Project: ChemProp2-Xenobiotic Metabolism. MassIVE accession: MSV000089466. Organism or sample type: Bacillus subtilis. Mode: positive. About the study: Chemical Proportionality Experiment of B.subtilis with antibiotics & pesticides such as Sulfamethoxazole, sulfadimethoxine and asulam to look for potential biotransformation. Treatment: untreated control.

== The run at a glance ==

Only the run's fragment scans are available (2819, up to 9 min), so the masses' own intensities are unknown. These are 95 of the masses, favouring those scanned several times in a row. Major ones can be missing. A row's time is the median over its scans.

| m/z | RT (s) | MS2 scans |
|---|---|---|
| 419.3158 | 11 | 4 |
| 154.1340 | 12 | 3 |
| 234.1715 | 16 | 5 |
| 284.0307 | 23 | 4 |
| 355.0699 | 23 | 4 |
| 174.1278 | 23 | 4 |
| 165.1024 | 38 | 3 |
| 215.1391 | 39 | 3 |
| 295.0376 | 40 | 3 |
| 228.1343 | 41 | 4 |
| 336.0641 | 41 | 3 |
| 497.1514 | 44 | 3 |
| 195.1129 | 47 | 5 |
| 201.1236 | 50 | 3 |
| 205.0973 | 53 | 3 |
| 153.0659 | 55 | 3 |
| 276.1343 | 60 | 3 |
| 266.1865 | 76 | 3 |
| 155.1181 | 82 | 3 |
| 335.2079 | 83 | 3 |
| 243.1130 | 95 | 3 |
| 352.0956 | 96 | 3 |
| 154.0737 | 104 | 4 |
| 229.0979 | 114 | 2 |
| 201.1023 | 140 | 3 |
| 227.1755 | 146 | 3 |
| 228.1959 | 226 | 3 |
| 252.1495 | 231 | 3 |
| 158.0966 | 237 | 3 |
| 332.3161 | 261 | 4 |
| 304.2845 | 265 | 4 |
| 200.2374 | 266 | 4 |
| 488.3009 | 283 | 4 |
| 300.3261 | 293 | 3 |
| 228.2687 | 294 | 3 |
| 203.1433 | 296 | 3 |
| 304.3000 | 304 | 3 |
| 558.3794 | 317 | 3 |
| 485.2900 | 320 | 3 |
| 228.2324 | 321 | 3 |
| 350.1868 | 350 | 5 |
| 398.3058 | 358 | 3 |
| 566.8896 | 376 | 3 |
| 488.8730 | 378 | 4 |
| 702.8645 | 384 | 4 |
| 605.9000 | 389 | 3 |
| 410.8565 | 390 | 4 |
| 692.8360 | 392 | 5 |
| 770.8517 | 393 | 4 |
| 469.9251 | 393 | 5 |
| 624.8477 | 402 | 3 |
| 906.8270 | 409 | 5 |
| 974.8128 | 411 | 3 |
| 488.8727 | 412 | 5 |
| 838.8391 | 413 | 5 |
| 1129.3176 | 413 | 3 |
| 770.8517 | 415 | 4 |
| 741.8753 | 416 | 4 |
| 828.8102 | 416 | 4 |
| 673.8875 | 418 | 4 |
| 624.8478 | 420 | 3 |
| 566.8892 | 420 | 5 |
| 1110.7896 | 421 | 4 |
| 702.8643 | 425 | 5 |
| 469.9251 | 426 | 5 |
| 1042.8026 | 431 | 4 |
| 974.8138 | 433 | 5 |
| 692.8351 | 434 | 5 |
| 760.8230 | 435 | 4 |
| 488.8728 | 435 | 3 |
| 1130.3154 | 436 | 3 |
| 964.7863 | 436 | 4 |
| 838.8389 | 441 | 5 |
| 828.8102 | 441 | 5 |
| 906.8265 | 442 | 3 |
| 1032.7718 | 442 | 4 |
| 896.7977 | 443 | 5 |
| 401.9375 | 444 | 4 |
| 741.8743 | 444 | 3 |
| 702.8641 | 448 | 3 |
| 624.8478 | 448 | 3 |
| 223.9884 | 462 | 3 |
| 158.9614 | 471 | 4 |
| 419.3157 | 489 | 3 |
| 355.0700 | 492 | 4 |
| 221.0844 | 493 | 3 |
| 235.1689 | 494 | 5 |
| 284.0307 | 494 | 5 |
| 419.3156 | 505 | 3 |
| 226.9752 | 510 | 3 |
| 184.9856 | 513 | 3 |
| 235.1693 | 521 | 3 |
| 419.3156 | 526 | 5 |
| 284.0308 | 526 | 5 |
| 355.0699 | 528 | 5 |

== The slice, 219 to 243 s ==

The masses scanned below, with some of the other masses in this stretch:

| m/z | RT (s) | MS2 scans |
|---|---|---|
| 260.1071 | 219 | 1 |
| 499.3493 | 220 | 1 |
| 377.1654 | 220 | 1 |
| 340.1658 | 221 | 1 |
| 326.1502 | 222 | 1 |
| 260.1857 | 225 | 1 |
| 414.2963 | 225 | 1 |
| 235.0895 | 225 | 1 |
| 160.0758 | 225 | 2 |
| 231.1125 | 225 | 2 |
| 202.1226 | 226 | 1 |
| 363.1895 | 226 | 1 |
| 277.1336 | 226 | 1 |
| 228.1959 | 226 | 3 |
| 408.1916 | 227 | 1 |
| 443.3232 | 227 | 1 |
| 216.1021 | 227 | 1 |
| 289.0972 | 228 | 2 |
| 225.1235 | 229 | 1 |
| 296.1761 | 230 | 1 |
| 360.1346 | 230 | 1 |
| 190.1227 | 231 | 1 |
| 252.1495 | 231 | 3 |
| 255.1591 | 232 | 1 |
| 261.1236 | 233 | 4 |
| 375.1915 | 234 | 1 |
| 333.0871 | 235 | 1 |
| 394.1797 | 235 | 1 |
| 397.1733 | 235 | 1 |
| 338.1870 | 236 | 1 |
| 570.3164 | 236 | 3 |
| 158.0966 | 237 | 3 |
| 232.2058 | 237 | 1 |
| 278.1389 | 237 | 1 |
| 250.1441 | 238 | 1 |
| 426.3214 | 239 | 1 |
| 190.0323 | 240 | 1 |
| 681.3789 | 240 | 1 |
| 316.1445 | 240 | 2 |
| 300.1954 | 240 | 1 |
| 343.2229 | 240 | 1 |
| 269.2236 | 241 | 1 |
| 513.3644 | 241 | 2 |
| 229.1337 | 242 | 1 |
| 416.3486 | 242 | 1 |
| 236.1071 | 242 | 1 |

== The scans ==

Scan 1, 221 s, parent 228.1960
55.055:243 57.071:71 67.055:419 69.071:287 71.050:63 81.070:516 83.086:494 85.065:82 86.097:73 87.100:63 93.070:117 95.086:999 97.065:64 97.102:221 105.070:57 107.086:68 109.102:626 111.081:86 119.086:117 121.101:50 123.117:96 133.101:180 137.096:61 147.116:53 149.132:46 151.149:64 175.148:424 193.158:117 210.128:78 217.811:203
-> Ion formula C13H26NO2+; adduct and structure open. Class: Fatty Acyls.
Annotated peaks: 55.055 C4H7+ (loss of C9H19NO2) | 57.071 C4H9+ (loss of C9H17NO2) | 67.055 C5H7+ (loss of C8H19NO2) | 69.071 C5H9+ (loss of C8H17NO2) | 71.050 C4H7O+ (loss of C9H19NO) | 81.070 C6H9+ (loss of C7H17NO2) | 83.086 C6H11+ (loss of C7H15NO2) | 85.065 C5H9O+ (loss of C8H17NO) | 86.097 C5H12N+ (loss of C8H14O2) | 93.070 C7H9+ | 95.086 C7H11+ (loss of C6H15NO2) | 97.065 C6H9O+ (loss of C7H17NO) | 97.102 C7H13+ (loss of C6H13NO2) | 105.070 C8H9+ | 107.086 C8H11+ | 109.102 C8H13+ (loss of C5H13NO2) | 111.081 C7H11O+ (loss of C6H15NO) | 119.086 C9H11+ | 121.101 C9H13+ | 123.117 C9H15+ (loss of C4H11NO2) | 133.101 C10H13+ | 147.116 C11H15+ | 149.132 C11H17+ | 151.149 C11H19+ (loss of C2H7NO2) | 175.148 C13H19+ (loss of 2 H2O + NH3) | 193.158 C13H21O+ (loss of H2O + NH3)

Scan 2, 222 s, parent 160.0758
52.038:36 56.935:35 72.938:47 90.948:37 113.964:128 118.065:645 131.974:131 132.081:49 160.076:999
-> C10H10NO+; most likely C10H9NO as [M+H]+. No structure assigned. Class: Indoles and derivatives.
Chance of each structure for C10H9NO [M+H]+: 3-Acetylindole, CC(=O)c1c[nH]c2ccccc12: 0.15 | Indole-3-acetaldehyde, O=CCc1c[nH]c2ccccc12: 0.07 | none of these: 0.78
Annotated peaks: 118.065 C8H8N+ (loss of C2H2O) | 132.081 C9H10N+ (loss of CO) | 160.076 precursor

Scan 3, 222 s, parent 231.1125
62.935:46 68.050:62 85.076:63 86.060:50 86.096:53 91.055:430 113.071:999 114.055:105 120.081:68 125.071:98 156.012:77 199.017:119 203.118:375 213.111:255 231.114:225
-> Ion formula C13H15N2O2+; adduct and structure open.
Chance of each structure for C13H14N2O2 [M+H]+: 2-benzyl-4-(dimethylaminomethylidene)-1,3-oxazol-5-one, CN(C)C=C1N=C(Cc2ccccc2)OC1=O: 0.11 | none of these: 0.89
Annotated peaks: 68.050 C4H6N+ (loss of C9H9NO2) | 85.076 C4H9N2+ (loss of C9H6O2) | 86.060 C4H8NO+ (loss of C9H7NO) | 91.055 C7H7+ (loss of C6H8N2O2) | 113.071 C5H9N2O+ (loss of C8H6O) | 114.055 C5H8NO2+ (loss of C8H7N) | 120.081 C8H10N+ (loss of C5H5NO2) | 125.071 C6H9N2O+ (loss of C7H6O) | 203.118 C12H15N2O+ (loss of CO) | 231.114 precursor

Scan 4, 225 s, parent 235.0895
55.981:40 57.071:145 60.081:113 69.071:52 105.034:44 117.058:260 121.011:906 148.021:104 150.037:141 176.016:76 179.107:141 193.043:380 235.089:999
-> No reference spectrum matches. Tentative formulas, best first: C12H15N2OS+ 0.53. If right, neutral C12H14N2OS, [M+H]+. Under C12H15N2OS+: assigned product ions: 193.043 C9H9N2OS+, 176.016 C9H6NOS+, 150.037 C8H8NS+, 148.021 C8H6NS+, 121.011 C7H5S+, 105.034 C7H5O+, 69.071 C5H9+, 60.081 C3H10N+, 57.071 C4H9+. Neutral losses: C3H6 to 193.043.

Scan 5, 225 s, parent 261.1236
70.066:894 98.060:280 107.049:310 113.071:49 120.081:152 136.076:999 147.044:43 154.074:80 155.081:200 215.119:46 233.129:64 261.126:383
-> Putatively cyclo(tyrosyl-prolyl) (C14H16N2O3, [M+H]+): O=C1C(Cc2ccc(O)cc2)N=C(O)C2CCCN12. Class: Organic acids and derivatives > Carboxylic acids and derivatives.
Annotated peaks: 70.066 C4H8N+ pyrrolinium (proline/pyrrolidine immonium) | 98.060 C5H8NO+ (loss of C9H9NO2) | 107.049 C7H7O+ hydroxybenzyl | 113.071 C5H9N2O+ (loss of C9H8O2) | 136.076 C8H10NO+ tyrosine immonium | 147.044 C9H7O2+ (loss of C5H10N2O) | 155.081 C7H11N2O2+ (*C1N=C(O)C2CCCN2C1=O) | 233.129 C13H17N2O2+ (loss of CO) | 261.126 precursor

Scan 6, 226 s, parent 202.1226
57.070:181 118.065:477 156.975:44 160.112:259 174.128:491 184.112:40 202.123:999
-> C13H16NO+; most likely C13H15NO as [M+H]+. No structure assigned.
Annotated peaks: 57.070 C4H9+ (loss of C9H7NO) | 118.065 C8H8N+ (loss of C5H8O) | 160.112 C11H14N+ (loss of C2H2O) | 174.128 C12H16N+ (loss of CO) | 184.112 C13H14N+ (loss of H2O) | 202.123 precursor

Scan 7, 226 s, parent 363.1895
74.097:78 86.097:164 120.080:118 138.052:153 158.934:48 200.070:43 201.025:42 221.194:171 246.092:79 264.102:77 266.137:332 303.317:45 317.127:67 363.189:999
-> C17H28N2NaO5+; most likely C17H28N2O5 as [M+Na]+. No structure assigned. Class: Carboxylic acids and derivatives. This ion alone may not settle the call.
Annotated peaks: 74.097 C4H12N+ | 86.097 C5H12N+ | 120.080 C8H10N+ | 138.052 C5H9NNaO2+ | 266.137 C12H21NNaO4+ (loss of C5H7NO) | 363.189 precursor

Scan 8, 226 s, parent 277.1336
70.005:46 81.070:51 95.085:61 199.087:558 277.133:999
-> Ion formula C18H17N2O+; adduct and structure open.
Annotated peaks: 81.070 C6H9+ (loss of C12H8N2O) | 95.085 C7H11+ (loss of C11H6N2O) | 199.087 C12H11N2O+ (loss of C6H6) | 277.133 precursor

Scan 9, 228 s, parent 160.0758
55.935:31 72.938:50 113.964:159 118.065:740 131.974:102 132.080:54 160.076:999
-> C10H10NO+; most likely C10H9NO as [M+H]+. No structure assigned. Class: Indoles and derivatives.
Chance of each structure for C10H9NO [M+H]+: 3-Acetylindole, CC(=O)c1c[nH]c2ccccc12: 0.15 | Indole-3-acetaldehyde, O=CCc1c[nH]c2ccccc12: 0.07 | none of these: 0.78
Annotated peaks: 118.065 C8H8N+ (loss of C2H2O) | 132.080 C9H10N+ (loss of CO) | 160.076 precursor

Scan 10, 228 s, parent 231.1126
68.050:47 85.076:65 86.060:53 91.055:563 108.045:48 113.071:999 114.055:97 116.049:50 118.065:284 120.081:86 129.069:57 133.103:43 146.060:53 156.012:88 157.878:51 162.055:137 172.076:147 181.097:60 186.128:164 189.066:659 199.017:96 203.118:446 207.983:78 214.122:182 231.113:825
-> Ion formula C13H15N2O2+; adduct and structure open.
Chance of each structure for C13H14N2O2 [M+H]+: CCC1NC(=O)C(=Cc2ccccc2)NC1=O (in silico): 0.08 | 5-benzylidene-3-propylimidazolidine-2,4-dione, CCCN1C(=O)NC(=Cc2ccccc2)C1=O: 0.06 | none of these: 0.86
Annotated peaks: 68.050 C4H6N+ (loss of C9H9NO2) | 85.076 C4H9N2+ (loss of C9H6O2) | 86.060 C4H8NO+ (loss of C9H7NO) | 91.055 C7H7+ (loss of C6H8N2O2) | 108.045 C6H6NO+ (loss of C7H9NO) | 113.071 C5H9N2O+ (loss of C8H6O) | 114.055 C5H8NO2+ (loss of C8H7N) | 116.049 C8H6N+ (loss of C5H9NO2) | 118.065 C8H8N+ (loss of C5H7NO2) | 120.081 C8H10N+ (loss of C5H5NO2) | 129.069 C10H9+ (loss of C3H6N2O2) | 146.060 C9H8NO+ (loss of C4H7NO) | 162.055 C9H8NO2+ (loss of C4H7N) | 172.076 C11H10NO+ (loss of C2H5NO) | 181.097 C9H13N2O2+ (loss of C4H2) | 189.066 C10H9N2O2+ (loss of C3H6) | 203.118 C12H15N2O+ (loss of CO) | 231.113 precursor

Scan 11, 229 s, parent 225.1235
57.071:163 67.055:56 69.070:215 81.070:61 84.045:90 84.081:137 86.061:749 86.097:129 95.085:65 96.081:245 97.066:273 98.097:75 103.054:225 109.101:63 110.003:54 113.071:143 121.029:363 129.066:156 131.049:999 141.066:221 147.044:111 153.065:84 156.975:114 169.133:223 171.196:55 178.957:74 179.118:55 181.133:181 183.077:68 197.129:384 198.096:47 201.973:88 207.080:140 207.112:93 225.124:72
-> Best ion formula, uncertain: C11H17N2O3+.
Annotated peaks: 57.071 C4H9+ (loss of C7H8N2O3) | 67.055 C5H7+ (loss of C6H10N2O3) | 69.070 C5H9+ (loss of C6H8N2O3) | 81.070 C6H9+ (loss of C5H8N2O3) | 84.045 C4H6NO+ (loss of C7H11NO2) | 84.081 C5H10N+ (loss of C6H7NO3) | 86.061 C4H8NO+ (loss of C7H9NO2) | 86.097 C5H12N+ (loss of C6H5NO3) | 95.085 C7H11+ (loss of C4H6N2O3) | 96.081 C6H10N+ (loss of C5H7NO3) | 97.066 C6H9O+ (loss of C5H8N2O2) | 98.097 C6H12N+ (loss of C5H5NO3) | 103.054 C8H7+ (loss of C3H10N2O3) | 109.101 C8H13+ (loss of C3H4N2O3) | 113.071 C5H9N2O+ (loss of C6H8O2) | 121.029 C7H5O2+ (loss of C4H12N2O) | 129.066 C5H9N2O2+ (loss of C6H8O) | 131.049 C9H7O+ | 141.066 C6H9N2O2+ (loss of C5H8O) | 147.044 C9H7O2+ | 153.065 C7H9N2O2+ (loss of C4H8O) | 169.133 C9H17N2O+ (loss of C2O2) | 179.118 C10H15N2O+ (loss of CH2O2) | 181.133 C10H17N2O+ (loss of CO2) | 183.077 C8H11N2O3+ (loss of C3H6) | 197.129 C10H17N2O2+ (loss of CO) | 225.124 precursor

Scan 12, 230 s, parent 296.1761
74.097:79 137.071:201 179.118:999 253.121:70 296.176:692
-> C18H22N3O+; most likely C18H21N3O as [M+H]+. No structure assigned. Class: Indoles and derivatives.
Chance of each structure for C18H21N3O [M+H]+: COc1nc(CC(C)C)cnc1Cc1c[nH]c2ccccc12: 0.20 | Cc1nc(CC(C)C)c(=O)[nH]c1Cc1c[nH]c2ccccc12 (in silico): 0.07 | CC(C)C(C)c1ncc(Cc2c[nH]c3ccccc23)[nH]c1=O (in silico): 0.05 | none of these: 0.68
Annotated peaks: 74.097 C4H12N+ | 137.071 C7H9N2O+ (loss of C11H13N) | 179.118 C10H15N2O+ (loss of C8H7N) | 296.176 precursor

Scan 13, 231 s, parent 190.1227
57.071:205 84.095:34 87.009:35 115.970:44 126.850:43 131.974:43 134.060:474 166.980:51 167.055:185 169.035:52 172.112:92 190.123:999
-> Best ion formula, uncertain: C12H16NO+. This spectrum alone may not be enough to confirm it.
Annotated peaks: 57.071 C4H9+ (loss of C8H7NO) | 134.060 C8H8NO+ (loss of C4H8) | 172.112 C12H14N+ (loss of H2O) | 190.123 precursor

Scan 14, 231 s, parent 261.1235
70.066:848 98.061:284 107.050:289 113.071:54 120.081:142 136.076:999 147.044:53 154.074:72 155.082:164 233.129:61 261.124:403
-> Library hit: cyclo(tyrosyl-prolyl); C14H16N2O3; [M+H]+; O=C1C(Cc2ccc(O)cc2)N=C(O)C2CCCN12. Belongs to Organic acids and derivatives > Carboxylic acids and derivatives.
Annotated peaks: 70.066 C4H8N+ pyrrolinium (proline/pyrrolidine immonium) | 98.061 C5H8NO+ (loss of C9H9NO2) | 107.050 C7H7O+ hydroxybenzyl | 113.071 C5H9N2O+ (loss of C9H8O2) | 136.076 C8H10NO+ tyrosine immonium | 147.044 C9H7O2+ (loss of C5H10N2O) | 155.082 C7H11N2O2+ (*C1N=C(O)C2CCCN2C1=O) | 233.129 C13H17N2O2+ (loss of CO) | 261.124 precursor

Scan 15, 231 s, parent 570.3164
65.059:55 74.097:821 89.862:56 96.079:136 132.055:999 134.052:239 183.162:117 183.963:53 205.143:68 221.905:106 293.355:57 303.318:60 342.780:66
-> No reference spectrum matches. Tentative formulas, best first: C27H50NNaO8P+ 0.27. Fragments with one fitting formula: 74.097 C4H12N+.

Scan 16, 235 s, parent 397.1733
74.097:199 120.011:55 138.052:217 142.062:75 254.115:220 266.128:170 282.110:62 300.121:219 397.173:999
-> C20H26N2NaO5+; most likely C20H26N2O5 as [M+Na]+. No structure assigned. Class: Carboxylic acids and derivatives.
Chance of each structure for C20H26N2O5 [M+Na]+: CC(C)CC(=O)C(=O)NC(Cc1ccccc1)C(=O)N1CCCC1C(=O)O (in silico): 0.07 | CCC(C)C(=O)C(=O)NC(Cc1ccccc1)C(=O)N1CCCC1C(=O)O (in silico): 0.06 | none of these: 0.87
Annotated peaks: 74.097 C4H12N+ | 138.052 C5H9NNaO2+ | 142.062 C8H9NNa+ | 254.115 C14H17NNaO2+ (loss of C6H9NO3) | 300.121 C15H19NNaO4+ (loss of C5H7NO) | 397.173 precursor

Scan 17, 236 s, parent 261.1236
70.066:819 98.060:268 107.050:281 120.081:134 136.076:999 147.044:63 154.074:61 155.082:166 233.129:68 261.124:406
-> C14H16N2O3, seen as [M+H]+. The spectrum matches cyclo(tyrosyl-prolyl), O=C1C(Cc2ccc(O)cc2)N=C(O)C2CCCN12 (MSI level 2). Belongs to Organic acids and derivatives / Carboxylic acids and derivatives.
Annotated peaks: 70.066 C4H8N+ pyrrolinium (proline/pyrrolidine immonium) | 98.060 C5H8NO+ (loss of C9H9NO2) | 107.050 C7H7O+ hydroxybenzyl | 136.076 C8H10NO+ tyrosine immonium | 147.044 C9H7O2+ (loss of C5H10N2O) | 155.082 C7H11N2O2+ (*C1N=C(O)C2CCCN2C1=O) | 233.129 C13H17N2O2+ (loss of CO) | 261.124 precursor

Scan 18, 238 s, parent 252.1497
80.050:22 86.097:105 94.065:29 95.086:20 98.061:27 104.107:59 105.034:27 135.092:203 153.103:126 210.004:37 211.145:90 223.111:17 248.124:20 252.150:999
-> Ion formula C16H18N3+; adduct and structure open. Class: Indoles and derivatives.
Annotated peaks: 80.050 C5H6N+ (loss of C11H12N2) | 86.097 C5H12N+ (loss of C11H6N2) | 94.065 C6H8N+ (loss of C10H10N2) | 95.086 C7H11+ (loss of C9H7N3) | 135.092 C8H11N2+ (loss of C8H7N) | 252.150 precursor

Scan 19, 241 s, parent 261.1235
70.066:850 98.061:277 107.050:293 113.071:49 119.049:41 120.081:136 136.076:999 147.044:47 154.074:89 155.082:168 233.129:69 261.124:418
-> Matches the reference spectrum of cyclo(tyrosyl-prolyl). Formula C14H16N2O3, ion [M+H]+, structure O=C1C(Cc2ccc(O)cc2)N=C(O)C2CCCN12. Belongs to Organic acids and derivatives / Carboxylic acids and derivatives.
Annotated peaks: 70.066 C4H8N+ pyrrolinium (proline/pyrrolidine immonium) | 98.061 C5H8NO+ (loss of C9H9NO2) | 107.050 C7H7O+ hydroxybenzyl | 113.071 C5H9N2O+ (loss of C9H8O2) | 119.049 C8H7O+ (loss of C6H10N2O2) | 136.076 C8H10NO+ tyrosine immonium | 147.044 C9H7O2+ (loss of C5H10N2O) | 155.082 C7H11N2O2+ (*C1N=C(O)C2CCCN2C1=O) | 233.129 C13H17N2O2+ (loss of CO) | 261.124 precursor

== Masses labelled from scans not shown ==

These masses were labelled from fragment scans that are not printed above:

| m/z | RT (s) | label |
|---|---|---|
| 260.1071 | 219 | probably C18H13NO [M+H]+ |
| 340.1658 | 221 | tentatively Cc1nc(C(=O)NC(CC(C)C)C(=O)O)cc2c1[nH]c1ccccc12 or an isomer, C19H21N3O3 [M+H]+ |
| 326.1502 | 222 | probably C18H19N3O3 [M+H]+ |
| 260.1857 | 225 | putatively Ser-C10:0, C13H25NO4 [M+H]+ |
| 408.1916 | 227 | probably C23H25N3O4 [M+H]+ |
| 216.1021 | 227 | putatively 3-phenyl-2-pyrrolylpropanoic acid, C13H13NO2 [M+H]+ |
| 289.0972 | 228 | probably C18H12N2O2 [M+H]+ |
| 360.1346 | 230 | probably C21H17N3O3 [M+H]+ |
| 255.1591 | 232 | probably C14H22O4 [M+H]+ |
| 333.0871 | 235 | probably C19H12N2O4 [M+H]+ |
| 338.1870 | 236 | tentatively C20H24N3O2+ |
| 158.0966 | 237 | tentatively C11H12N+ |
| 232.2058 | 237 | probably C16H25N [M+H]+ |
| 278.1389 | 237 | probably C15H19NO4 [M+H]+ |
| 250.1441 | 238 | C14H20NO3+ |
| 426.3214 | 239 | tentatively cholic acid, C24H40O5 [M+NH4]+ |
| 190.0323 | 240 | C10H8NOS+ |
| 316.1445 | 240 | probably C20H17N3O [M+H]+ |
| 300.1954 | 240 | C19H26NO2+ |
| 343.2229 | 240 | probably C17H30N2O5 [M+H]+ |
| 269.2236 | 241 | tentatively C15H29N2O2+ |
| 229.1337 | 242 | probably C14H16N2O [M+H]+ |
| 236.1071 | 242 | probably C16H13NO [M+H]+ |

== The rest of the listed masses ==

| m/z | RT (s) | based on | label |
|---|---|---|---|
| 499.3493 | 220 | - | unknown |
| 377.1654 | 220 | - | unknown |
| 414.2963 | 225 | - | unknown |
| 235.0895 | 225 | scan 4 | unknown |
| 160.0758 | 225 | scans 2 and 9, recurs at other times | probably C10H9NO [M+H]+ (perhaps background, or a peak's tail) |
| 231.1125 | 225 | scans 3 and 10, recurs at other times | C13H15N2O2+ (perhaps background, or a peak's tail) |
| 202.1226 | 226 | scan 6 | probably C13H15NO [M+H]+ |
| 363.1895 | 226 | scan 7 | probably C17H28N2O5 [M+Na]+ |
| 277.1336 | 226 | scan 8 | C18H17N2O+ |
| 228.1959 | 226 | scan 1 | C13H26NO2+ |
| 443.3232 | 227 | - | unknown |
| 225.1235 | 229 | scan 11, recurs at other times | tentatively C11H17N2O3+ (perhaps background, or a peak's tail) |
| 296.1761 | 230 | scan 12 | probably C18H21N3O [M+H]+ |
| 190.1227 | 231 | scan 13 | tentatively C12H16NO+ |
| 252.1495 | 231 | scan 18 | C16H18N3+ |
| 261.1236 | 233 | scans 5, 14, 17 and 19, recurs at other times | putatively cyclo(tyrosyl-prolyl), C14H16N2O3 [M+H]+ (perhaps background, or a peak's tail) |
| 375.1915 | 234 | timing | probably [M+H]+ of the molecule that gives 397.1733 (C20H26N2O5) |
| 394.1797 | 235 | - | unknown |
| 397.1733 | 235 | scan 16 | probably C20H26N2O5 [M+Na]+ |
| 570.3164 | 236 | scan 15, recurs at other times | unknown (perhaps background, or a peak's tail) |
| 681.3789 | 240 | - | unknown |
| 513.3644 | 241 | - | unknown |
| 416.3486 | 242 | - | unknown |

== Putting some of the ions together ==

- At 235 s, 2 masses probably come from one molecule, C20H26N2O5: 397.1733 [M+Na]+ and 375.1915 [M+H]+.